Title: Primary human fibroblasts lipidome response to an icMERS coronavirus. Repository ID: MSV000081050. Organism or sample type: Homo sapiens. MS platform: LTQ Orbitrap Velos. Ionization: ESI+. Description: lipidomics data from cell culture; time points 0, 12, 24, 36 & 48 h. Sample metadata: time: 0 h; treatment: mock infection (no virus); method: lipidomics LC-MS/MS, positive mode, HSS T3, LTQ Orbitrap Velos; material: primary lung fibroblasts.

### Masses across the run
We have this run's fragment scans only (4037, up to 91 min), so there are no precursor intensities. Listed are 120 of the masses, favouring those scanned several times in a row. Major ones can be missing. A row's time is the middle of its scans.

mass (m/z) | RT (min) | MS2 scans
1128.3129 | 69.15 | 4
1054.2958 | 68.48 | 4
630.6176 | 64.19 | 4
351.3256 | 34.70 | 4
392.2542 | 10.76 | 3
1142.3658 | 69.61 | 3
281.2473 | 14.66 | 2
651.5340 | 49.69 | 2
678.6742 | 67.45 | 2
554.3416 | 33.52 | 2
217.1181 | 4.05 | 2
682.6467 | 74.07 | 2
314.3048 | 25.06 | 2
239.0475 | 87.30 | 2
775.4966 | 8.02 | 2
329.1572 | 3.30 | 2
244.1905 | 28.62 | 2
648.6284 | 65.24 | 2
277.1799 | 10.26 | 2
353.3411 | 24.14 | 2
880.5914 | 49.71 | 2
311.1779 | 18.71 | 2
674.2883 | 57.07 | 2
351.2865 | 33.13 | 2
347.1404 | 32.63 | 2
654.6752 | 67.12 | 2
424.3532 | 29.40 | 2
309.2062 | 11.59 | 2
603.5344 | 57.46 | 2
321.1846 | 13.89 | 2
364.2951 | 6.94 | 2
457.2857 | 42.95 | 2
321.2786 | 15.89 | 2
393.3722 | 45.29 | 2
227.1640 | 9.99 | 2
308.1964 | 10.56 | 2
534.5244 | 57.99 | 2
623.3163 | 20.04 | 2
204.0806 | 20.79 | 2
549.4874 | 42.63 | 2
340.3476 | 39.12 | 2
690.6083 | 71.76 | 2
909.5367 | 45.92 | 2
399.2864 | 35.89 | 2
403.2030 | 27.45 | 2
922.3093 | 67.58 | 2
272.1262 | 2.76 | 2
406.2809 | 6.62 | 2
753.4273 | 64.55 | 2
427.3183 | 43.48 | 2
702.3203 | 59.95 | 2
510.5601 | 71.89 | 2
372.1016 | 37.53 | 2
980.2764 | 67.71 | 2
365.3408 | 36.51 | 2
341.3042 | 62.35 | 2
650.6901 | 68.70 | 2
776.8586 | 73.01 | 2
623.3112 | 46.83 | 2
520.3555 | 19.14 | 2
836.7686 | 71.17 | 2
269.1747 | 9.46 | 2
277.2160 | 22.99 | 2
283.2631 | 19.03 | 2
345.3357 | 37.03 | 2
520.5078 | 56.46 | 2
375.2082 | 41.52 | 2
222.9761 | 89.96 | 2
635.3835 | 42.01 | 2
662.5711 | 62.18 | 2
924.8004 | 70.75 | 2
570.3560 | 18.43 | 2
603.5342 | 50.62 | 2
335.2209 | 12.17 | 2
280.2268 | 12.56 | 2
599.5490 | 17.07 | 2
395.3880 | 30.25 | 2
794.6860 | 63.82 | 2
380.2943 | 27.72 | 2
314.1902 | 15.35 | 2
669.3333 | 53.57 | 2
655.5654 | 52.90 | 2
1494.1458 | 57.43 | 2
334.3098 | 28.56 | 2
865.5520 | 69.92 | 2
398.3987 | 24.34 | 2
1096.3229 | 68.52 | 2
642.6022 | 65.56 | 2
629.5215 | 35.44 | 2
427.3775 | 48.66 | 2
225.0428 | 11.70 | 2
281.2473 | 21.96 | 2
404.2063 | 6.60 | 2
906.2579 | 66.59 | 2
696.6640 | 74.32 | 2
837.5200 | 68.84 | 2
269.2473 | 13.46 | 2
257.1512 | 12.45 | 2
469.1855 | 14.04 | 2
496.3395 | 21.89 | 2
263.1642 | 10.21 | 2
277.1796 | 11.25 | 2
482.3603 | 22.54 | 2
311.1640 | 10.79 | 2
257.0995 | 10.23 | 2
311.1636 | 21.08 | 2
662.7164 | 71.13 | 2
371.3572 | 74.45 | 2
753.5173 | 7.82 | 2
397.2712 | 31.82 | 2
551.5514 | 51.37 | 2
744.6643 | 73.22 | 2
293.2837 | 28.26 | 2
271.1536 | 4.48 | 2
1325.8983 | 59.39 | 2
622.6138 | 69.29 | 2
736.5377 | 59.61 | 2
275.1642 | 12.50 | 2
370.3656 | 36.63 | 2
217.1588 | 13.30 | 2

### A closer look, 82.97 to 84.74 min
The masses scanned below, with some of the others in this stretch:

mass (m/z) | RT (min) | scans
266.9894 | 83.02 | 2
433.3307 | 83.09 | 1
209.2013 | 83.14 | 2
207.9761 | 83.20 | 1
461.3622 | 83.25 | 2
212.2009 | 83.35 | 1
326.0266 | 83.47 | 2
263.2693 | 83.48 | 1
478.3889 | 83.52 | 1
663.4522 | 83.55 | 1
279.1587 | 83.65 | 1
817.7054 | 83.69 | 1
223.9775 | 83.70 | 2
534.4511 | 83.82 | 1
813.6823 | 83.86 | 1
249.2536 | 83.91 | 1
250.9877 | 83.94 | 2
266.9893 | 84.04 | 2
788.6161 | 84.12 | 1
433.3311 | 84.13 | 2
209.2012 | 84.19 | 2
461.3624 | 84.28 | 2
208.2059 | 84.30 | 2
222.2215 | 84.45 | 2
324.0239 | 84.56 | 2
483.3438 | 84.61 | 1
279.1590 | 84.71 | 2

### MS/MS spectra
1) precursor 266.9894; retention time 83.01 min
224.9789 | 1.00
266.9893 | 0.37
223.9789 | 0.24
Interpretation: Likely inorganic or metal-containing ion.

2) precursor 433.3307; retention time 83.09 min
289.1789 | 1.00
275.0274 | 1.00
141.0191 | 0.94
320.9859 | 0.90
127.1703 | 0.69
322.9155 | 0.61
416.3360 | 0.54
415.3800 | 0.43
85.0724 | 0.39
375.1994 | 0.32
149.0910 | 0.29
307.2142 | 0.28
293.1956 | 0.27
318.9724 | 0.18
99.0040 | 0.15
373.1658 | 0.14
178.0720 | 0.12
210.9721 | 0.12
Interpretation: Best ion formula, uncertain: C27H45O4+. Much of the strong signal is not assigned to this ion.

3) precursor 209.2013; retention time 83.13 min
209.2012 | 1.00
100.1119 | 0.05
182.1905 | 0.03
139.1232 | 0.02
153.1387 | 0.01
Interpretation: Likely formula C13H24N2 ([M+H]+, ion C13H25N2+).
Peaks: 209.2012 = C13H25N2+ precursor; 182.1905 = C12H24N+ (HCN lost); 153.1387 = C9H17N2+ (C4H8 lost); 139.1232 = C8H15N2+ (C5H10 lost); 100.1119 = C6H14N+ (C7H11N lost)

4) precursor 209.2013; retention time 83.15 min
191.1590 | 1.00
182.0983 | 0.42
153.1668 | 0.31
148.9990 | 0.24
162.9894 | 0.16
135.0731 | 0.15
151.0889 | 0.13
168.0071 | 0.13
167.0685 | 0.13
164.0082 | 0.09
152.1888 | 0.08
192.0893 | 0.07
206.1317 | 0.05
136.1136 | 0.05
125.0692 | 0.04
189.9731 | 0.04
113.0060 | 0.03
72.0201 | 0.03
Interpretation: Composition C13H25N2+; not identified further. This scan alone may not settle the call. Much of the strong signal is not assigned to this ion.

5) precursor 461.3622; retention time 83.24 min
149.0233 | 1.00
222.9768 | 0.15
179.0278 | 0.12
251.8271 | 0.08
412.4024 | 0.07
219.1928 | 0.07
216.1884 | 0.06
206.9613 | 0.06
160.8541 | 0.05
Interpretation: Likely formula C29H48O4 ([M+H]+, ion C29H49O4+). Class: Benzene and substituted derivatives.
Peaks: 149.0233 = C8H5O3+
Structure candidates for C29H48O4 [M+H]+, most likely first: 1-O-decyl 2-O-undecyl benzene-1,2-dicarboxylate, CCCCCCCCCCCOC(=O)c1ccccc1C(=O)OCCCCCCCCCC: 15%; 2-henicosoxycarbonylbenzoic acid, CCCCCCCCCCCCCCCCCCCCCOC(=O)c1ccccc1C(=O)O: 5%; 1-O-octyl 2-O-tridecyl benzene-1,2-dicarboxylate, CCCCCCCCCCCCCOC(=O)c1ccccc1C(=O)OCCCCCCCC: 4%; none of these: 76%

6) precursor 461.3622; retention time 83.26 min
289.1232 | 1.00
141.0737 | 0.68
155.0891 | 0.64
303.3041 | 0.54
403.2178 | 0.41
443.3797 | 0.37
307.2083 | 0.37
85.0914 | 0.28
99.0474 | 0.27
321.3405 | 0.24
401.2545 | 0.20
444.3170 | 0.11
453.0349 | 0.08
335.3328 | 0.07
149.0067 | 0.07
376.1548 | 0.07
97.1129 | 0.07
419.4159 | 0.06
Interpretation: Composition C29H49O4+; not identified further. This scan alone may not settle the call. Much of the strong signal is not assigned to this ion.

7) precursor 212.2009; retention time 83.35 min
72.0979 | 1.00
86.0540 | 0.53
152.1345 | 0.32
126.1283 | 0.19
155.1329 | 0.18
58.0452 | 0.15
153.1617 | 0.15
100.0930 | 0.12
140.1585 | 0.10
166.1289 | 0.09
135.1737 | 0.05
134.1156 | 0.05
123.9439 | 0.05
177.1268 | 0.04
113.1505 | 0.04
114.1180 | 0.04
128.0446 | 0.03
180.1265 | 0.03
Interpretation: Best ion formula, uncertain: C13H26NO+. This scan alone may not settle the call. Much of the strong signal is not assigned to this ion.

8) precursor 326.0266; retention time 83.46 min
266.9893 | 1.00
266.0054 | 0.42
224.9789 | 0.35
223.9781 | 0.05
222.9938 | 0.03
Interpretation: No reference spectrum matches. Ranked ion formulas (unconfirmed): C14H7F3NO5+, score 0.33. Losses from the precursor: C2H4O2 to 266.0054.

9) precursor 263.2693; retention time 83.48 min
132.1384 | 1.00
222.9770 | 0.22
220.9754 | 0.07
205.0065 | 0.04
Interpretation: Best ion formula, uncertain: C14H35N2O2+.
Peaks: 132.1384 = C7H18NO+ (C7H17NO lost)

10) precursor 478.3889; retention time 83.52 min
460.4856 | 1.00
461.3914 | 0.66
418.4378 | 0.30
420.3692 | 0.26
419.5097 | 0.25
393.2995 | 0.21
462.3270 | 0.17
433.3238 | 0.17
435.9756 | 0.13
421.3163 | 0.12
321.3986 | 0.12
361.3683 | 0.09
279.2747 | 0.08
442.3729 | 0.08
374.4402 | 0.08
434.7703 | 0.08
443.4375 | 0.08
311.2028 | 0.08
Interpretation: Best ion formula, uncertain: C29H52NO4+. Much of the strong signal is not assigned to this ion.

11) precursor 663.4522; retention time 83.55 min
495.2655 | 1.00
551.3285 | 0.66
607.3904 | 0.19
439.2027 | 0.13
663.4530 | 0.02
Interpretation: Likely Tris(2,4-di-tert-butylphenyl)phosphate, CC(C)(C)c1ccc(OP(=O)(Oc2ccc(C(C)(C)C)cc2C(C)(C)C)Oc2ccc(C(C)(C)C)cc2C(C)(C)C)c(C(C)(C)C)c1 (C42H63O4P, [M+H]+). Class: Organic phosphoric acids and derivatives.
Peaks: 663.4530 = C42H64O4P+ precursor; 607.3904 = C38H56O4P+ (C4H8 lost); 551.3285 = C34H48O4P+ (C8H16 lost); 495.2655 = C30H40O4P+ (C12H24 lost); 439.2027 = C26H32O4P+
Structure candidates for C42H63O4P [M+H]+, most likely first: Tris(2,4-di-tert-butylphenyl)phosphate, CC(C)(C)c1ccc(OP(=O)(Oc2ccc(C(C)(C)C)cc2C(C)(C)C)Oc2ccc(C(C)(C)C)cc2C(C)(C)C)c(C(C)(C)C)c1: 80%; tris(3,5-ditert-butylphenyl) phosphate, CC(C)(C)c1cc(OP(=O)(Oc2cc(C(C)(C)C)cc(C(C)(C)C)c2)Oc2cc(C(C)(C)C)cc(C(C)(C)C)c2)cc(C(C)(C)C)c1: 4%; none of these: 16%

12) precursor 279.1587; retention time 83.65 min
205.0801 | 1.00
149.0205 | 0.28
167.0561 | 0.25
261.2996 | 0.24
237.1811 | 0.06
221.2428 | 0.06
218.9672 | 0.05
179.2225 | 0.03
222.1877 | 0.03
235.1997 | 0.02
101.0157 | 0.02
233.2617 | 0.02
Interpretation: Likely formula C16H22O4 ([M+H]+, ion C16H23O4+). Much of the strong signal is not assigned to this ion.

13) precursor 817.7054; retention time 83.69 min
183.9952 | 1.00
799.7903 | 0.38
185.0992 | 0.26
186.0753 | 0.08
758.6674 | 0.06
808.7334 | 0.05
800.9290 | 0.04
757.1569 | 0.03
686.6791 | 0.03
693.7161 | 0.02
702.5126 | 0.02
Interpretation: Best ion formula, uncertain: C47H96N2O6P+. What was isolated is the M+2 isotope of that ion.

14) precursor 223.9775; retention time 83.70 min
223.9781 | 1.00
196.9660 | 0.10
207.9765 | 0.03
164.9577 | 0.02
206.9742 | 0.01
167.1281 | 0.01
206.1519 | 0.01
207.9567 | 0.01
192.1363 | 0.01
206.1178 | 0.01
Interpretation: Likely inorganic or metal-containing ion.

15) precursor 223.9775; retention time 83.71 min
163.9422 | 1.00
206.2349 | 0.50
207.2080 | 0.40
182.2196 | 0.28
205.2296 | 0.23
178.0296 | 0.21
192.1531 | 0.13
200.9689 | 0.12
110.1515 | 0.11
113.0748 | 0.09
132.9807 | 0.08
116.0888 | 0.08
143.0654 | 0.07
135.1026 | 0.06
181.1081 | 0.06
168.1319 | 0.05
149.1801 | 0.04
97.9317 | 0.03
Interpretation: Likely inorganic or metal-containing ion. This scan alone may not settle the call.

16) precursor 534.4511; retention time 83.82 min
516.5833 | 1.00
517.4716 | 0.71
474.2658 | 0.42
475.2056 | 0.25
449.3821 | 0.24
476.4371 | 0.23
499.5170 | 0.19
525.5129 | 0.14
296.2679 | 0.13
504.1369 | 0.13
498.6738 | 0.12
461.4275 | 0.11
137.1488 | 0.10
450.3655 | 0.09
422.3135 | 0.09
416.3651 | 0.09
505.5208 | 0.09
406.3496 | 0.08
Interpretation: Best ion formula, uncertain: C33H60NO4+. This scan alone may not settle the call.

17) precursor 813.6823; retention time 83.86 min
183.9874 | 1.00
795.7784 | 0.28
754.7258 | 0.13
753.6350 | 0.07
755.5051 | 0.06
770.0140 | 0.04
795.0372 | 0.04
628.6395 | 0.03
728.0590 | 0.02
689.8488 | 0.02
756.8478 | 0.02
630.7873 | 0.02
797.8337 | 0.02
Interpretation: Best ion formula, uncertain: C47H94N2O6P+. This scan alone may not settle the call.

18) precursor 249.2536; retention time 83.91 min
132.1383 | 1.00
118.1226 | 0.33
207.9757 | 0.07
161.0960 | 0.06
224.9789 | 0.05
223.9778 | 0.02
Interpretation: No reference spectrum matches. No confident formula. Low-mass fragments fit 132.1383 C7H18NO+, 118.1226 C6H16NO+.

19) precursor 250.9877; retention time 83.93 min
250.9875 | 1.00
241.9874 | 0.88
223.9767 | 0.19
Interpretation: Likely inorganic or metal-containing ion.

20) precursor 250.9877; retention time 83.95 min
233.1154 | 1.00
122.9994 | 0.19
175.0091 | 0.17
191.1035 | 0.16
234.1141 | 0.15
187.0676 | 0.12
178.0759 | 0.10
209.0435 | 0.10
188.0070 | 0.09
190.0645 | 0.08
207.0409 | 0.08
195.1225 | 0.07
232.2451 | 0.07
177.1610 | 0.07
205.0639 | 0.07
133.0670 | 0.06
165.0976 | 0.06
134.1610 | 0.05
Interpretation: Likely inorganic or metal-containing ion. This scan alone may not settle the call.

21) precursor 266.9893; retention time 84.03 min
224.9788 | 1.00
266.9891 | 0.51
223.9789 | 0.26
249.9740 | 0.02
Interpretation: Likely inorganic or metal-containing ion.

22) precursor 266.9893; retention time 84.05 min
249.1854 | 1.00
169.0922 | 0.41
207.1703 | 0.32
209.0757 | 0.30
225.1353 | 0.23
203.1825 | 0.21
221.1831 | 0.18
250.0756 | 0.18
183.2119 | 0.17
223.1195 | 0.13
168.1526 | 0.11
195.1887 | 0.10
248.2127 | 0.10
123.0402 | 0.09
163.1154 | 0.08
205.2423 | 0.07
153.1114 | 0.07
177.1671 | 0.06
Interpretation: Likely inorganic or metal-containing ion. This scan alone may not settle the call.

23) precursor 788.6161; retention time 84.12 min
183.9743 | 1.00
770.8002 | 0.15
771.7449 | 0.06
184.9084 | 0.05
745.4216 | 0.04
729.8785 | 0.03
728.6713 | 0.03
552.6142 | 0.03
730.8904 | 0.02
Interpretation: Best ion formula, uncertain: C44H87NO8P+. Much of the strong signal is not assigned to this ion.

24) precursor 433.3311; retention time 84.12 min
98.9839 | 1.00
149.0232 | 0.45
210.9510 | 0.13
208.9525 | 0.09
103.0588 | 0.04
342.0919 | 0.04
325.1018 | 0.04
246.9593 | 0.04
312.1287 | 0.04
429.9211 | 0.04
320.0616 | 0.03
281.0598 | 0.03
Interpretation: Best ion formula, uncertain: C27H45O4+. Much of the strong signal is not assigned to this ion.

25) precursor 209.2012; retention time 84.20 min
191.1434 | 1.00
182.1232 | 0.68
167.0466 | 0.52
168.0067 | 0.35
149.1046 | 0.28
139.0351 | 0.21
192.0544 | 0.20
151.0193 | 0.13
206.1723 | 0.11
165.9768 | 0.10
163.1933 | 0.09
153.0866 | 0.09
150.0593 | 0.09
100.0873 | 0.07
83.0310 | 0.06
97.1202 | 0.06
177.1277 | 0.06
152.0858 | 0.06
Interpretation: Composition C13H25N2+; not identified further. This scan alone may not settle the call. Much of the strong signal is not assigned to this ion.

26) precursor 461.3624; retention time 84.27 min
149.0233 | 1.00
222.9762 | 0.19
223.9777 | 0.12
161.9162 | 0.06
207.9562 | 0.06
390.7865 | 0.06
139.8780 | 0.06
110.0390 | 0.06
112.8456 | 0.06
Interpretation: Likely formula C29H48O4 ([M+H]+, ion C29H49O4+).
Peaks: 149.0233 = C8H5O3+
Structure candidates for C29H48O4 [M+H]+, most likely first: 1-O-decyl 2-O-undecyl benzene-1,2-dicarboxylate, CCCCCCCCCCCOC(=O)c1ccccc1C(=O)OCCCCCCCCCC: 15%; 2-henicosoxycarbonylbenzoic acid, CCCCCCCCCCCCCCCCCCCCCOC(=O)c1ccccc1C(=O)O: 5%; 1-O-octyl 2-O-tridecyl benzene-1,2-dicarboxylate, CCCCCCCCCCCCCOC(=O)c1ccccc1C(=O)OCCCCCCCC: 4%; none of these: 76%

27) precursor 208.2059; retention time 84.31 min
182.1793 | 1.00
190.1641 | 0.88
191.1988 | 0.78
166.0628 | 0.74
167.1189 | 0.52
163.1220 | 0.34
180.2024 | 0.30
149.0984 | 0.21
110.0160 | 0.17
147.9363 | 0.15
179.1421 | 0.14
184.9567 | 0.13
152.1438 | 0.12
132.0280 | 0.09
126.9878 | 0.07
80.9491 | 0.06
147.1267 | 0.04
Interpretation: Best ion formula, uncertain: C14H26N+. Much of the strong signal is not assigned to this ion.

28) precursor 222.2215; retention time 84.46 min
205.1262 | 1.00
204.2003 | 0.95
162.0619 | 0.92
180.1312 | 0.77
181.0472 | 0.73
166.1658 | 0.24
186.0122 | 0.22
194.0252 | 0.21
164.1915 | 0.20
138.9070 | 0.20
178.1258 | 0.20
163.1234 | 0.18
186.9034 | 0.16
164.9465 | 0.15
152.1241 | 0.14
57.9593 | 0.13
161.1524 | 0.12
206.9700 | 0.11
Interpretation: Best ion formula, uncertain: C15H28N+. This scan alone may not settle the call. Much of the strong signal is not assigned to this ion.

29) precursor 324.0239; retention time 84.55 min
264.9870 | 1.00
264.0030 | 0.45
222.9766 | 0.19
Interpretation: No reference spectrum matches. Ranked ion formulas (unconfirmed): C11H12NNaO7P+, score 0.34. Losses from the precursor: C2H4O2 to 264.0030.

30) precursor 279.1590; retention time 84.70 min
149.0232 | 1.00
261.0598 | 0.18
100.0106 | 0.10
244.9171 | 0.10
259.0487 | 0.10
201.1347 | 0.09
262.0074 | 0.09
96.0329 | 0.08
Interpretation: Likely formula C16H22O4 ([M+H]+, ion C16H23O4+). Class: Benzene and substituted derivatives.
Peaks: 149.0232 = C8H5O3+ (C8H18O lost)
Structure candidates for C16H22O4 [M+H]+, most likely first: Octyl hydrogen phthalate, CCCCCCCCOC(=O)c1ccccc1C(=O)O: 21%; Diisobutyl phthalate, CC(C)COC(=O)c1ccccc1C(=O)OCC(C)C: 5%; Dibutyl phthalate, CCCCOC(=O)c1ccccc1C(=O)OCCCC: 4%; none of these: 70%

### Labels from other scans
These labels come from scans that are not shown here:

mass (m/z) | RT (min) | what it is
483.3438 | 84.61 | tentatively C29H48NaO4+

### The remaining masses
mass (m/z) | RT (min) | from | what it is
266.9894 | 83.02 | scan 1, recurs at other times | probably an inorganic or metal-containing ion (perhaps background, or a peak's tail)
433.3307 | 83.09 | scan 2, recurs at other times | tentatively C27H45O4+ (the spectrum may be mixed) (perhaps background, or a peak's tail)
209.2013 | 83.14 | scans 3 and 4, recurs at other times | probably C13H24N2 [M+H]+ (perhaps background, or a peak's tail)
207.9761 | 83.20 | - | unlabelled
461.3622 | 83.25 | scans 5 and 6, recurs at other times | probably C29H48O4 [M+H]+ (perhaps background, or a peak's tail)
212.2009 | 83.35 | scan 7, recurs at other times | tentatively C13H26NO+ (the spectrum may be mixed) (perhaps background, or a peak's tail)
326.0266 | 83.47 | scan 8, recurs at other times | unlabelled (perhaps background, or a peak's tail)
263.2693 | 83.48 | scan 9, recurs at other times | tentatively C14H35N2O2+ (perhaps background, or a peak's tail)
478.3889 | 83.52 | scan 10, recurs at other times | tentatively C29H52NO4+ (the spectrum may be mixed) (perhaps background, or a peak's tail)
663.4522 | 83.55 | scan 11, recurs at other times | likely Tris(2,4-di-tert-butylphenyl)phosphate, C42H63O4P [M+H]+, usually a lab contaminant (perhaps background, or a peak's tail)
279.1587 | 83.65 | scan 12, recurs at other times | probably C16H22O4 [M+H]+ (the spectrum may be mixed) (perhaps background, or a peak's tail)
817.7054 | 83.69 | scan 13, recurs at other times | perhaps an isotope peak of C47H96N2O6P+ (perhaps background, or a peak's tail)
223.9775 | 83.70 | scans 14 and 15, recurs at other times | probably an inorganic or metal-containing ion (perhaps background, or a peak's tail)
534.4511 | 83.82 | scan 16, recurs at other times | tentatively C33H60NO4+ (perhaps background, or a peak's tail)
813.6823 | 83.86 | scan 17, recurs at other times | tentatively C47H94N2O6P+ (perhaps background, or a peak's tail)
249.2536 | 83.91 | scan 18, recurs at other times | unlabelled (perhaps background, or a peak's tail)
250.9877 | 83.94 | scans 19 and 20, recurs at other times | probably an inorganic or metal-containing ion (perhaps background, or a peak's tail)
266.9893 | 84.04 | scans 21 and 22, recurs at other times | probably an inorganic or metal-containing ion (perhaps background, or a peak's tail)
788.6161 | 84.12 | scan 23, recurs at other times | tentatively C44H87NO8P+ (the spectrum may be mixed) (perhaps background, or a peak's tail)
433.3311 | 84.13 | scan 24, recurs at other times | tentatively C27H45O4+ (the spectrum may be mixed) (perhaps background, or a peak's tail)
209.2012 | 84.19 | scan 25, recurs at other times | probably C13H25N2+ (the spectrum may be mixed) (perhaps background, or a peak's tail)
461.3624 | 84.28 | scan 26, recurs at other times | probably C29H48O4 [M+H]+ (perhaps background, or a peak's tail)
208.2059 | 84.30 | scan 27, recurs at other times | tentatively C14H26N+ (the spectrum may be mixed) (perhaps background, or a peak's tail)
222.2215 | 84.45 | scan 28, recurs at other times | tentatively C15H28N+ (the spectrum may be mixed) (perhaps background, or a peak's tail)
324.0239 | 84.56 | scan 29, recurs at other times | unlabelled (perhaps background, or a peak's tail)
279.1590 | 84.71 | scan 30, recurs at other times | probably C16H22O4 [M+H]+ (perhaps background, or a peak's tail)